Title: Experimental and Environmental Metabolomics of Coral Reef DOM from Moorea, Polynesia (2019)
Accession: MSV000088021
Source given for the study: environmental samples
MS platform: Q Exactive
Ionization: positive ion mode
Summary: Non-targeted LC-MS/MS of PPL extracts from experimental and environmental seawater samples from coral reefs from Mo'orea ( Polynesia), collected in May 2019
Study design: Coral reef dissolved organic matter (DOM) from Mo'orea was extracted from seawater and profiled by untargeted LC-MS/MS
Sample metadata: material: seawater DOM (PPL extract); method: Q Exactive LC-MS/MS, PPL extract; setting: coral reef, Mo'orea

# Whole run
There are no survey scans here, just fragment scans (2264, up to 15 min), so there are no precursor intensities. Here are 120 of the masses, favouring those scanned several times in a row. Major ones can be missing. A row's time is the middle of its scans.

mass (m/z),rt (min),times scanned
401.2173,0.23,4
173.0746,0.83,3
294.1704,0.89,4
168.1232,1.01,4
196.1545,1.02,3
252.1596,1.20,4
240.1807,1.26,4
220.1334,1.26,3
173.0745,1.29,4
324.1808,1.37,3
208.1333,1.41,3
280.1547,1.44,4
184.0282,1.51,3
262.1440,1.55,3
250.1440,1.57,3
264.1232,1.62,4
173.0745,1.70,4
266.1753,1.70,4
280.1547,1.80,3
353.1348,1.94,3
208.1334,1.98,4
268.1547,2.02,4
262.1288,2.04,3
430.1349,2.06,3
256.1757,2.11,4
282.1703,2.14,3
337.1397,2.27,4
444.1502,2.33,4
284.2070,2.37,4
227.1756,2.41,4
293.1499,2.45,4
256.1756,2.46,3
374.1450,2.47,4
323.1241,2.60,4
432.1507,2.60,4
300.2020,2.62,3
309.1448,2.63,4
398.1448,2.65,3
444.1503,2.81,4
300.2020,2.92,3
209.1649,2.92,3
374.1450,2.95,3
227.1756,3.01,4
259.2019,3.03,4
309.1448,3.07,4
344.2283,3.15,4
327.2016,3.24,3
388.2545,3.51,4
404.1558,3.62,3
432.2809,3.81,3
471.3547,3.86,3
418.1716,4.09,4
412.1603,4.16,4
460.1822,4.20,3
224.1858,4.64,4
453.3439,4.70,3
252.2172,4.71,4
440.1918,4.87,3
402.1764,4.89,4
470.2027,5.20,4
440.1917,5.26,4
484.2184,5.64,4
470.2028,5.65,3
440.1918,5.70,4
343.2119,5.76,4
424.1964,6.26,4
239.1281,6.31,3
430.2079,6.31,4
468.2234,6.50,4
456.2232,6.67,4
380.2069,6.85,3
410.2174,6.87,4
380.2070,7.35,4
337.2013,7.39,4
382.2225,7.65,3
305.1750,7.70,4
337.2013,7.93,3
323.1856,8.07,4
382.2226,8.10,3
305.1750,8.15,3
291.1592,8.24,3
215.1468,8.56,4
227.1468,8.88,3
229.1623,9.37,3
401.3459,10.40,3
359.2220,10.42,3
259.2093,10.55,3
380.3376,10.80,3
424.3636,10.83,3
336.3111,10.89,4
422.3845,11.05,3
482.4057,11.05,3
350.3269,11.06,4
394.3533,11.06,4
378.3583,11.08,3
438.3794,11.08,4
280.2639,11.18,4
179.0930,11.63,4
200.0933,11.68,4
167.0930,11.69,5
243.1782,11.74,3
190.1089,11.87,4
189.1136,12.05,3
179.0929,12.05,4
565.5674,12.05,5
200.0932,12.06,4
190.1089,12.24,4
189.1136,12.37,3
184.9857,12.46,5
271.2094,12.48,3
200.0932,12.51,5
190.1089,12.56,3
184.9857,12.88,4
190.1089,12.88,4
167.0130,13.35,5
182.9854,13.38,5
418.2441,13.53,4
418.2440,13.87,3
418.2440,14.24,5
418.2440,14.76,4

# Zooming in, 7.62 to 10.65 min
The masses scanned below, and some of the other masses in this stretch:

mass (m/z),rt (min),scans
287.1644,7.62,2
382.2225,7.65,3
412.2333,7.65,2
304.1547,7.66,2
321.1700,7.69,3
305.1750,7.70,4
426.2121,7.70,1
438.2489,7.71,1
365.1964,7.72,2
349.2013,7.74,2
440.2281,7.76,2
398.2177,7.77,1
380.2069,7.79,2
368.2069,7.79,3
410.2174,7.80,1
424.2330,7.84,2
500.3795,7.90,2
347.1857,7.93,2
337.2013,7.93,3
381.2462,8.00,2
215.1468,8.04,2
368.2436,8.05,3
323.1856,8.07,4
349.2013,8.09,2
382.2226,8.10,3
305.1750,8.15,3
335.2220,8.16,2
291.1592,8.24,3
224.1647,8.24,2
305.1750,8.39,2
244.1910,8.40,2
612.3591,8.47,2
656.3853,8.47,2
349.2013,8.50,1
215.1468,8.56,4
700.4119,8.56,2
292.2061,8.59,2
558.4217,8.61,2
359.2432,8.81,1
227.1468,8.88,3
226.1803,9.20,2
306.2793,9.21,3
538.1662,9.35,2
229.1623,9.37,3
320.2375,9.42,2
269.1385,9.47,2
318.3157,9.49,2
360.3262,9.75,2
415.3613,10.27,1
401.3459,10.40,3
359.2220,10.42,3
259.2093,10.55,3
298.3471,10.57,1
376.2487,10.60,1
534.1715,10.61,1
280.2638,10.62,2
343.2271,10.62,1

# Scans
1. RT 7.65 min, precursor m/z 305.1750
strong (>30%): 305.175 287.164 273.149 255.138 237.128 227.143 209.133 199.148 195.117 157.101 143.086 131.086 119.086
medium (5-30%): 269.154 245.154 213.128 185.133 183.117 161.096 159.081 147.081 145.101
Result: Ion formula C18H25O4+; adduct and structure open.
Assigned peaks: 119.086 C9H11+; 131.086 C10H11+; 143.086 C11H11+; 145.101 C11H13+; 147.081 C10H11O+; 157.101 C12H13+; 159.081 C11H11O+; 161.096 C11H13O+; 183.117 C14H15+; 185.133 C14H17+; 195.117 C15H15+; 199.148 C15H19+; 209.133 C16H17+; 213.128 C15H17O+ (C3H8O3 lost); 227.143 C16H19O+ (C2H6O3 lost); 237.128 C17H17O+; 245.154 C16H21O2+ (C2H4O2 lost); 255.138 C17H19O2+; 269.154 C18H21O2+ (2 H2O lost); 273.149 C17H21O3+ (CH4O lost); 287.164 C18H23O3+ (H2O lost); 305.175 C18H25O4+ (precursor)

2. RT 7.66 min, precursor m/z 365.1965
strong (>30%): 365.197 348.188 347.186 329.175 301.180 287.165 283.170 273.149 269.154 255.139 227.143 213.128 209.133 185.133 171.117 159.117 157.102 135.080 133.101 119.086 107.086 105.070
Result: Ion formula C20H29O6+; adduct and structure open.
Assigned peaks: 105.070 C8H9+; 107.086 C8H11+; 119.086 C9H11+; 133.101 C10H13+; 135.080 C9H11O+; 157.102 C12H13+; 159.117 C12H15+; 171.117 C13H15+; 185.133 C14H17+; 213.128 C15H17O+; 227.143 C16H19O+; 255.139 C17H19O2+; 269.154 C18H21O2+; 273.149 C17H21O3+ (C3H8O3 lost); 283.170 C19H23O2+; 287.165 C18H23O3+ (C2H6O3 lost); 301.180 C19H25O3+ (CH2O2 + H2O lost); 329.175 C20H25O4+ (2 H2O lost); 347.186 C20H27O5+ (H2O lost); 365.197 C20H29O6+ (precursor)

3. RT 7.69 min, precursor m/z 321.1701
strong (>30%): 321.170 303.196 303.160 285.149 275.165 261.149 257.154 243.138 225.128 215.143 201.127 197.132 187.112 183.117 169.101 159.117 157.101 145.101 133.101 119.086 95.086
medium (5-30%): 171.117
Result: Ion C18H25O5+, likely [M+H]+ of C18H24O5; structure open.
Assigned peaks: 95.086 C7H11+; 119.086 C9H11+; 133.101 C10H13+; 145.101 C11H13+; 157.101 C12H13+; 159.117 C12H15+; 169.101 C13H13+; 171.117 C13H15+; 183.117 C14H15+; 187.112 C13H15O+; 197.132 C15H17+; 201.127 C14H17O+; 215.143 C15H19O+; 225.128 C16H17O+; 243.138 C16H19O2+ (C2H6O3 lost); 257.154 C17H21O2+ (CH2O2 + H2O lost); 261.149 C16H21O3+ (C2H4O2 lost); 275.165 C17H23O3+ (CH2O2 lost); 285.149 C18H21O3+ (2 H2O lost); 303.160 C18H23O4+ (H2O lost); 321.170 C18H25O5+ (precursor)

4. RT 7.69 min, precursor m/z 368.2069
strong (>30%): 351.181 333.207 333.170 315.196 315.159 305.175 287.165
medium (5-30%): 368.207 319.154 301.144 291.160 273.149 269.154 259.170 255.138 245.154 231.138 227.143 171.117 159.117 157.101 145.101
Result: Ion C19H30NO6+, likely [M+NH4]+ of C19H26O6; structure open.
Assigned peaks: 145.101 C11H13+; 157.101 C12H13+; 159.117 C12H15+; 171.117 C13H15+; 227.143 C16H19O+; 231.138 C15H19O2+; 245.154 C16H21O2+; 255.138 C17H19O2+; 259.170 C17H23O2+; 269.154 C18H21O2+; 273.149 C17H21O3+; 287.165 C18H23O3+; 291.160 C17H23O4+ (C2H7NO2 lost); 301.144 C18H21O4+; 305.175 C18H25O4+ (CH5NO2 lost); 315.159 C19H23O4+ (2 H2O + NH3 lost); 319.154 C18H23O5+; 333.170 C19H25O5+ (H2O + NH3 lost); 351.181 C19H27O6+ (NH3 lost); 368.207 C19H30NO6+ (precursor)

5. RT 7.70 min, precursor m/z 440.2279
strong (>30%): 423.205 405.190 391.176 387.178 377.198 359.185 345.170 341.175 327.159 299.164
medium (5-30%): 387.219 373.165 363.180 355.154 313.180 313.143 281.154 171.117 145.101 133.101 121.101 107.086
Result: Ion C22H34NO8+, likely [M+NH4]+ of C22H30O8; structure open.
Assigned peaks: 107.086 C8H11+; 121.101 C9H13+; 133.101 C10H13+; 145.101 C11H13+; 171.117 C13H15+; 281.154 C19H21O2+; 299.164 C19H23O3+; 313.143 C19H21O4+; 313.180 C20H25O3+; 327.159 C20H23O4+; 341.175 C21H25O4+; 345.170 C20H25O5+; 355.154 C21H23O5+; 359.185 C21H27O5+; 363.180 C20H27O6+ (C2H7NO2 lost); 373.165 C21H25O6+; 377.198 C21H29O6+ (CH5NO2 lost); 391.176 C21H27O7+; 405.190 C22H29O7+ (H2O + NH3 lost)

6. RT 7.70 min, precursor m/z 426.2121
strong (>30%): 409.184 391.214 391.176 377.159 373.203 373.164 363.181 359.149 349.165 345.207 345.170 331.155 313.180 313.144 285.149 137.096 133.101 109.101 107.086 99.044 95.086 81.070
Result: Ion C21H32NO8+, likely [M+NH4]+ of C21H28O8; structure open.
Assigned peaks: 81.070 C6H9+; 95.086 C7H11+; 99.044 C5H7O2+; 107.086 C8H11+; 109.101 C8H13+; 133.101 C10H13+; 137.096 C9H13O+; 285.149 C18H21O3+; 313.144 C19H21O4+; 313.180 C20H25O3+; 331.155 C19H23O5+; 345.170 C20H25O5+; 349.165 C19H25O6+ (C2H7NO2 lost); 359.149 C20H23O6+; 363.181 C20H27O6+ (CH5NO2 lost); 373.164 C21H25O6+ (2 H2O + NH3 lost); 391.176 C21H27O7+ (H2O + NH3 lost)

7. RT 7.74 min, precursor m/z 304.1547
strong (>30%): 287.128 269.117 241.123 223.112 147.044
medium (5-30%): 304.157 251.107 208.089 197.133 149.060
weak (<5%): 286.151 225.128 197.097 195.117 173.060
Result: Ion C17H22NO4+, likely [M+NH4]+ of C17H18O4; structure open.
Assigned peaks: 147.044 C9H7O2+; 149.060 C9H9O2+; 173.060 C11H9O2+; 197.097 C14H13O+; 197.133 C15H17+; 223.112 C16H15O+; 225.128 C16H17O+ (CH5NO3 lost); 241.123 C16H17O2+ (CH5NO2 lost); 251.107 C17H15O2+ (2 H2O + NH3 lost); 269.117 C17H17O3+ (H2O + NH3 lost); 287.128 C17H19O4+ (NH3 lost); 304.157 C17H22NO4+ (precursor)

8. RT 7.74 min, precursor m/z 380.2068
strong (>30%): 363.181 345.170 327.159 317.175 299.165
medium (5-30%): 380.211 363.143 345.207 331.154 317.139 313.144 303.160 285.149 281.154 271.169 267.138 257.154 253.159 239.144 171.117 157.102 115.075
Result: Ion C20H30NO6+, likely [M+NH4]+ of C20H26O6; structure open.
Assigned peaks: 115.075 C6H11O2+; 157.102 C12H13+; 171.117 C13H15+; 239.144 C17H19O+; 253.159 C18H21O+; 257.154 C17H21O2+; 267.138 C18H19O2+; 271.169 C18H23O2+; 281.154 C19H21O2+; 285.149 C18H21O3+; 299.165 C19H23O3+; 303.160 C18H23O4+ (C2H7NO2 lost); 313.144 C19H21O4+; 317.139 C18H21O5+; 317.175 C19H25O4+ (CH5NO2 lost); 327.159 C20H23O4+ (2 H2O + NH3 lost); 331.154 C19H23O5+; 345.170 C20H25O5+ (H2O + NH3 lost); 363.181 C20H27O6+ (NH3 lost); 380.211 C20H30NO6+ (precursor)

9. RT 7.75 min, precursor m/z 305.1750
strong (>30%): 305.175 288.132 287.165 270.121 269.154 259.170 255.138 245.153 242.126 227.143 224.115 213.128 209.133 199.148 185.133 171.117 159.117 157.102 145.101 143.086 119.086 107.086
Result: Ion formula C18H25O4+; adduct and structure open.
Assigned peaks: 107.086 C8H11+; 119.086 C9H11+; 143.086 C11H11+; 145.101 C11H13+; 157.102 C12H13+; 159.117 C12H15+; 171.117 C13H15+; 185.133 C14H17+; 199.148 C15H19+; 209.133 C16H17+; 213.128 C15H17O+ (C3H8O3 lost); 227.143 C16H19O+ (C2H6O3 lost); 245.153 C16H21O2+ (C2H4O2 lost); 255.138 C17H19O2+; 259.170 C17H23O2+ (CH2O2 lost); 269.154 C18H21O2+ (2 H2O lost); 287.165 C18H23O3+ (H2O lost); 305.175 C18H25O4+ (precursor)

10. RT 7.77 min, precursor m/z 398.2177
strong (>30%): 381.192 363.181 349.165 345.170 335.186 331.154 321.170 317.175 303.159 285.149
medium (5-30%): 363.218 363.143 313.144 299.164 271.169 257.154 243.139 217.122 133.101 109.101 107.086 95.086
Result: Ion C20H32NO7+, likely [M+NH4]+ of C20H28O7; structure open.
Assigned peaks: 95.086 C7H11+; 107.086 C8H11+; 109.101 C8H13+; 133.101 C10H13+; 217.122 C14H17O2+; 257.154 C17H21O2+; 271.169 C18H23O2+; 285.149 C18H21O3+; 299.164 C19H23O3+; 303.159 C18H23O4+; 313.144 C19H21O4+; 317.175 C19H25O4+; 321.170 C18H25O5+ (C2H7NO2 lost); 331.154 C19H23O5+; 335.186 C19H27O5+ (CH5NO2 lost); 345.170 C20H25O5+ (2 H2O + NH3 lost); 349.165 C19H25O6+; 363.181 C20H27O6+ (H2O + NH3 lost); 381.192 C20H29O7+ (NH3 lost)

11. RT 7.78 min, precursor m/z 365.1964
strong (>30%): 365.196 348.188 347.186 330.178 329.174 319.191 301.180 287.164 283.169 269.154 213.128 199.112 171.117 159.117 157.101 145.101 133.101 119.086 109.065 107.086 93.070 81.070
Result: Ion formula C20H29O6+; adduct and structure open.
Assigned peaks: 81.070 C6H9+; 93.070 C7H9+; 107.086 C8H11+; 109.065 C7H9O+; 119.086 C9H11+; 133.101 C10H13+; 145.101 C11H13+; 157.101 C12H13+; 159.117 C12H15+; 171.117 C13H15+; 199.112 C14H15O+; 213.128 C15H17O+; 269.154 C18H21O2+; 283.169 C19H23O2+; 287.164 C18H23O3+ (C2H6O3 lost); 301.180 C19H25O3+ (CH2O2 + H2O lost); 319.191 C19H27O4+ (CH2O2 lost); 329.174 C20H25O4+ (2 H2O lost); 347.186 C20H27O5+ (H2O lost); 365.196 C20H29O6+ (precursor)

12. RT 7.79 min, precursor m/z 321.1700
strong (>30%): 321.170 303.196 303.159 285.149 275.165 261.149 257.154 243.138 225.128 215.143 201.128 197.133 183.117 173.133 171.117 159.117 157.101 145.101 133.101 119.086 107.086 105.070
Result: Ion formula C18H25O5+; adduct and structure open.
Assigned peaks: 105.070 C8H9+; 107.086 C8H11+; 119.086 C9H11+; 133.101 C10H13+; 145.101 C11H13+; 157.101 C12H13+; 159.117 C12H15+; 171.117 C13H15+; 173.133 C13H17+; 183.117 C14H15+; 197.133 C15H17+; 201.128 C14H17O+; 215.143 C15H19O+; 225.128 C16H17O+; 243.138 C16H19O2+ (C2H6O3 lost); 257.154 C17H21O2+ (CH2O2 + H2O lost); 261.149 C16H21O3+ (C2H4O2 lost); 275.165 C17H23O3+ (CH2O2 lost); 285.149 C18H21O3+ (2 H2O lost); 303.159 C18H23O4+ (H2O lost); 321.170 C18H25O5+ (precursor)

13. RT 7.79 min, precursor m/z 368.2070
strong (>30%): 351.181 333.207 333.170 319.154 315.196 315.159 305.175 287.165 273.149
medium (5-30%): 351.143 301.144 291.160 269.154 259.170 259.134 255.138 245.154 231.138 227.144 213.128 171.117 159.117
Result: Ion C19H30NO6+, likely [M+NH4]+ of C19H26O6; structure open.
Assigned peaks: 159.117 C12H15+; 171.117 C13H15+; 227.144 C16H19O+; 231.138 C15H19O2+; 245.154 C16H21O2+; 255.138 C17H19O2+; 259.134 C16H19O3+; 259.170 C17H23O2+; 269.154 C18H21O2+; 273.149 C17H21O3+; 287.165 C18H23O3+; 291.160 C17H23O4+ (C2H7NO2 lost); 301.144 C18H21O4+; 305.175 C18H25O4+ (CH5NO2 lost); 315.159 C19H23O4+ (2 H2O + NH3 lost); 319.154 C18H23O5+; 333.170 C19H25O5+ (H2O + NH3 lost); 351.181 C19H27O6+ (NH3 lost)

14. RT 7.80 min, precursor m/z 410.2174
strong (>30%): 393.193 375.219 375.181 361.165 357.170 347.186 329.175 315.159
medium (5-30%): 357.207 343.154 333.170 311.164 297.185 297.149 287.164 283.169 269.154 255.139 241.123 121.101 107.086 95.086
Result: Ion C21H32NO7+, likely [M+NH4]+ of C21H28O7; structure open.
Assigned peaks: 95.086 C7H11+; 107.086 C8H11+; 121.101 C9H13+; 269.154 C18H21O2+; 283.169 C19H23O2+; 287.164 C18H23O3+; 297.149 C19H21O3+; 297.185 C20H25O2+; 311.164 C20H23O3+; 315.159 C19H23O4+; 329.175 C20H25O4+; 333.170 C19H25O5+ (C2H7NO2 lost); 343.154 C20H23O5+; 347.186 C20H27O5+ (CH5NO2 lost); 357.170 C21H25O5+ (2 H2O + NH3 lost); 361.165 C20H25O6+; 375.181 C21H27O6+ (H2O + NH3 lost); 393.193 C21H29O7+ (NH3 lost)

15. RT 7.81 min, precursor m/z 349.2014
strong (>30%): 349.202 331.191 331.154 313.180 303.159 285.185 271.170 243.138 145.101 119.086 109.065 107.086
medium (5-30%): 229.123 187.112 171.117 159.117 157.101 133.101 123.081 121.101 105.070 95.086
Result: Ion formula C20H29O5+; adduct and structure open.
Assigned peaks: 95.086 C7H11+; 105.070 C8H9+; 107.086 C8H11+; 109.065 C7H9O+; 119.086 C9H11+; 121.101 C9H13+; 123.081 C8H11O+; 133.101 C10H13+; 145.101 C11H13+; 157.101 C12H13+; 159.117 C12H15+; 171.117 C13H15+; 187.112 C13H15O+; 229.123 C15H17O2+; 243.138 C16H19O2+; 271.170 C18H23O2+ (C2H6O3 lost); 285.185 C19H25O2+ (CH2O2 + H2O lost); 303.159 C18H23O4+ (C2H6O lost); 313.180 C20H25O3+ (2 H2O lost); 331.191 C20H27O4+ (H2O lost); 349.202 C20H29O5+ (precursor)

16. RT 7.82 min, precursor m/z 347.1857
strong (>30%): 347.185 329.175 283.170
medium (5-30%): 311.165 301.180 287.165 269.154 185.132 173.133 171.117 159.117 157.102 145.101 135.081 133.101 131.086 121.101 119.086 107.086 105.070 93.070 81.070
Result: Ion formula C20H27O5+; adduct and structure open.
Assigned peaks: 81.070 C6H9+; 93.070 C7H9+; 105.070 C8H9+; 107.086 C8H11+; 119.086 C9H11+; 121.101 C9H13+; 131.086 C10H11+; 133.101 C10H13+; 135.081 C9H11O+; 145.101 C11H13+; 157.102 C12H13+; 159.117 C12H15+; 171.117 C13H15+; 173.133 C13H17+; 185.132 C14H17+; 269.154 C18H21O2+ (C2H6O3 lost); 283.170 C19H23O2+ (CH2O2 + H2O lost); 287.165 C18H23O3+ (C2H4O2 lost); 301.180 C19H25O3+ (CH2O2 lost); 311.165 C20H23O3+ (2 H2O lost); 329.175 C20H25O4+ (H2O lost); 347.185 C20H27O5+ (precursor)

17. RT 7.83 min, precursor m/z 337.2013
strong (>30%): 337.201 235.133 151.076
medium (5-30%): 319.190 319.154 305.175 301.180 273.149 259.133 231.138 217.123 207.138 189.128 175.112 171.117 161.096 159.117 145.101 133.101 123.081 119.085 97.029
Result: Ion formula C19H29O5+; adduct and structure open.
Assigned peaks: 97.029 C5H5O2+; 119.085 C9H11+; 123.081 C8H11O+; 133.101 C10H13+; 145.101 C11H13+; 151.076 C9H11O2+; 159.117 C12H15+; 161.096 C11H13O+; 171.117 C13H15+; 175.112 C12H15O+; 189.128 C13H17O+; 207.138 C13H19O2+; 217.123 C14H17O2+; 231.138 C15H19O2+; 235.133 C14H19O3+; 259.133 C16H19O3+; 273.149 C17H21O3+; 301.180 C19H25O3+ (2 H2O lost); 305.175 C18H25O4+ (CH4O lost); 319.190 C19H27O4+ (H2O lost); 337.201 C19H29O5+ (precursor)

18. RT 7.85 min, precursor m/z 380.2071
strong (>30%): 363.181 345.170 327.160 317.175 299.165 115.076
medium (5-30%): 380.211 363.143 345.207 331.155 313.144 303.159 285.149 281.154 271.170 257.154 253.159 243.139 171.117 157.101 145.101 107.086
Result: Ion C20H30NO6+, likely [M+NH4]+ of C20H26O6; structure open.
Assigned peaks: 107.086 C8H11+; 115.076 C6H11O2+; 145.101 C11H13+; 157.101 C12H13+; 171.117 C13H15+; 243.139 C16H19O2+; 253.159 C18H21O+; 257.154 C17H21O2+; 271.170 C18H23O2+; 281.154 C19H21O2+; 285.149 C18H21O3+; 299.165 C19H23O3+; 303.159 C18H23O4+ (C2H7NO2 lost); 313.144 C19H21O4+; 317.175 C19H25O4+ (CH5NO2 lost); 327.160 C20H23O4+ (2 H2O + NH3 lost); 331.155 C19H23O5+; 345.170 C20H25O5+ (H2O + NH3 lost); 363.181 C20H27O6+ (NH3 lost); 380.211 C20H30NO6+ (precursor)

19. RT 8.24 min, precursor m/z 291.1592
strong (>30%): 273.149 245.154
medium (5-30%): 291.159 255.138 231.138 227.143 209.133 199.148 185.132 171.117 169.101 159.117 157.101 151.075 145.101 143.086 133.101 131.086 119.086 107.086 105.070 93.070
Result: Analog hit: 14-Hydroxy-Parthenolide | C=C1C(=O)OC2C1CCC(CO)=CCCC1(C)OC21 | [M+H]+ | delta +26.0157 | +C2H2. Likely C17H22O4, observed as [M+H]+. Treat the relationship as a lead only.
Assigned peaks: 93.070 C7H9+; 105.070 C8H9+; 107.086 C8H11+; 119.086 C9H11+; 131.086 C10H11+; 133.101 C10H13+; 143.086 C11H11+; 145.101 C11H13+; 157.101 C12H13+; 159.117 C12H15+; 169.101 C13H13+; 171.117 C13H15+; 185.132 C14H17+; 199.148 C15H19+ (C2H4O4 lost); 209.133 C16H17+; 227.143 C16H19O+ (CH2O2 + H2O lost); 231.138 C15H19O2+ (C2H4O2 lost); 245.154 C16H21O2+ (CH2O2 lost); 255.138 C17H19O2+ (2 H2O lost); 273.149 C17H21O3+ (H2O lost); 291.159 C17H23O4+ (precursor)

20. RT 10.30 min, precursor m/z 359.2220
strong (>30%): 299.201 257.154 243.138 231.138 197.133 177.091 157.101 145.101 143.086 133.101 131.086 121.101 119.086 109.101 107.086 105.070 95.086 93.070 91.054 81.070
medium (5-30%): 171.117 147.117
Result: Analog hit: FA 20:5;O | [M+H-H2O]+ | delta +58.0055 | +C2H2O2. That gives C22H31O4+. The formula is firmer than the structure.
Assigned peaks: 81.070 C6H9+; 91.054 C7H7+; 93.070 C7H9+; 95.086 C7H11+; 105.070 C8H9+; 107.086 C8H11+; 109.101 C8H13+; 119.086 C9H11+; 121.101 C9H13+; 131.086 C10H11+; 133.101 C10H13+; 143.086 C11H11+; 145.101 C11H13+; 147.117 C11H15+; 157.101 C12H13+; 171.117 C13H15+; 177.091 C11H13O2+; 197.133 C15H17+; 231.138 C15H19O2+; 243.138 C16H19O2+; 257.154 C17H21O2+; 299.201 C20H27O2+ (C2H4O2 lost)

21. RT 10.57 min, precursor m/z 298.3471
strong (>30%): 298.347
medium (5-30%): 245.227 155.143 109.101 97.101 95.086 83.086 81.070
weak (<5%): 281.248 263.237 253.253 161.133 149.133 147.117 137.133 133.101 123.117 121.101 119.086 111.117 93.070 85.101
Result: Ion formula probably C20H44N+.

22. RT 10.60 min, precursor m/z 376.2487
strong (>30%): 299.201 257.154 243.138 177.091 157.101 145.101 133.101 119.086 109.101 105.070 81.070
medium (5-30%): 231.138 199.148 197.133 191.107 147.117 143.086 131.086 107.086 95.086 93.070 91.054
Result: Ion formula C22H34NO4+; adduct and structure open.
Assigned peaks: 81.070 C6H9+; 91.054 C7H7+; 93.070 C7H9+; 95.086 C7H11+; 105.070 C8H9+; 107.086 C8H11+; 109.101 C8H13+; 119.086 C9H11+; 131.086 C10H11+; 133.101 C10H13+; 143.086 C11H11+; 145.101 C11H13+; 147.117 C11H15+; 157.101 C12H13+; 177.091 C11H13O2+; 191.107 C12H15O2+; 197.133 C15H17+; 199.148 C15H19+; 231.138 C15H19O2+; 243.138 C16H19O2+; 257.154 C17H21O2+; 299.201 C20H27O2+ (C2H7NO2 lost)

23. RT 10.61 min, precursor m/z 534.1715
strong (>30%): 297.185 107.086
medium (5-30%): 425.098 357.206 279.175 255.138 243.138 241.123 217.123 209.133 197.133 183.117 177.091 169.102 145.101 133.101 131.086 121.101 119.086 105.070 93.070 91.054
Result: Fragments with one fitting formula: 169.102 C13H13+, 145.101 C11H13+, 133.101 C10H13+, 131.086 C10H11+, 121.101 C9H13+, 119.086 C9H11+, 107.086 C8H11+, 105.070 C8H9+, 93.070 C7H9+, 91.054 C7H7+. Formula candidates: C20H34NNaO12P+, score 0.15; C26H33NO7PS+, score 0.09.

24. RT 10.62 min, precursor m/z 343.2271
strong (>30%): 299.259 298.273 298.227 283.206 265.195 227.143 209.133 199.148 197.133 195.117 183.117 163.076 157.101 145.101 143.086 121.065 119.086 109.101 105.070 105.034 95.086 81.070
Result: Ion formula C22H31O3+; adduct and structure open.
Assigned peaks: 81.070 C6H9+; 95.086 C7H11+; 105.034 C7H5O+; 105.070 C8H9+; 109.101 C8H13+; 119.086 C9H11+; 121.065 C8H9O+; 143.086 C11H11+; 145.101 C11H13+; 157.101 C12H13+; 163.076 C10H11O2+; 183.117 C14H15+; 195.117 C15H15+; 197.133 C15H17+; 199.148 C15H19+; 209.133 C16H17+; 227.143 C16H19O+; 265.195 C20H25+ (C2H6O3 lost); 283.206 C20H27O+ (C2H4O2 lost)

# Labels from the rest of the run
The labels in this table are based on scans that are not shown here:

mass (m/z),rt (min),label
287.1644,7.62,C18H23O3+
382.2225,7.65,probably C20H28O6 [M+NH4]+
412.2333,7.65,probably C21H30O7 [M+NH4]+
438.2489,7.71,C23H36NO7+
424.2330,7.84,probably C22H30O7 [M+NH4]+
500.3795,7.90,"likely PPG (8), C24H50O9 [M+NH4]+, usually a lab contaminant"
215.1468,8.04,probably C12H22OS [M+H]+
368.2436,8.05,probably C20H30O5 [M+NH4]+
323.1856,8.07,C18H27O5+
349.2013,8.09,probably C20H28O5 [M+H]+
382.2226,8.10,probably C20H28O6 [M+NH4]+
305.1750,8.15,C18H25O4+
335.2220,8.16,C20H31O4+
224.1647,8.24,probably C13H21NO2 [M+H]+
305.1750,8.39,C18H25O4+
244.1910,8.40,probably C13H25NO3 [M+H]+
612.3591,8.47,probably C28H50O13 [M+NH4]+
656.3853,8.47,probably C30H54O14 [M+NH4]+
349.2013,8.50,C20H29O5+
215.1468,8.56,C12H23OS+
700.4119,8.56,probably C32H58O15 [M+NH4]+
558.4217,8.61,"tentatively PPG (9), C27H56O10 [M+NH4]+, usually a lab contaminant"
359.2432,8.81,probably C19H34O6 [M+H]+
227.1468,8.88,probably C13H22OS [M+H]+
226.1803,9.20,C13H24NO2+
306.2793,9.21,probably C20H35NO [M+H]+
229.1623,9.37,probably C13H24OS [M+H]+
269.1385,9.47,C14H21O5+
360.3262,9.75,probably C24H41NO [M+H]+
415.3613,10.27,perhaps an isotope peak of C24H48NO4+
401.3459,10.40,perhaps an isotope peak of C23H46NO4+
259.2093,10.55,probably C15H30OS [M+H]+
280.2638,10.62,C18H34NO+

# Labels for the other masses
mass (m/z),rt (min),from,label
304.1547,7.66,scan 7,probably C17H18O4 [M+NH4]+
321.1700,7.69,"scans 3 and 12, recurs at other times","probably C18H24O5 [M+H]+ (perhaps background, or a peak's tail)"
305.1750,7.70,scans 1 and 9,C18H25O4+
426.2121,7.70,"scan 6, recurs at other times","probably C21H28O8 [M+NH4]+ (perhaps background, or a peak's tail)"
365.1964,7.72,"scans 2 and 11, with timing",probably [M+H]+ of the molecule that gives 382.2225 (C20H28O6)
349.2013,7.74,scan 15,C20H29O5+
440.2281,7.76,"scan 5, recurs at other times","probably C22H30O8 [M+NH4]+ (perhaps background, or a peak's tail)"
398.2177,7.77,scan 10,probably C20H28O7 [M+NH4]+
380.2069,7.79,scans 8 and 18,probably C20H26O6 [M+NH4]+
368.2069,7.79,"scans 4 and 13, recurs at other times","probably C19H26O6 [M+NH4]+ (perhaps background, or a peak's tail)"
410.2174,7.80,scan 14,probably C21H28O7 [M+NH4]+
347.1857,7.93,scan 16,C20H27O5+
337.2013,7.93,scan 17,C19H29O5+
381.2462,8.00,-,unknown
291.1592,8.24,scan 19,probably C17H22O4 [M+H]+
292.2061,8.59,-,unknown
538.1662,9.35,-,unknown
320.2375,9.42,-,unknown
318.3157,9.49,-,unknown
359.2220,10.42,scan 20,C22H31O4+
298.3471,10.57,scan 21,tentatively C20H44N+
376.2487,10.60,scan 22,C22H34NO4+
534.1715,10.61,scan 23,unknown
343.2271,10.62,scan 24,C22H31O3+

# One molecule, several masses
- At 7.65 min, 2 masses probably come from one molecule, C20H28O6: 382.2225 [M+NH4]+ and 365.1964 [M+H]+.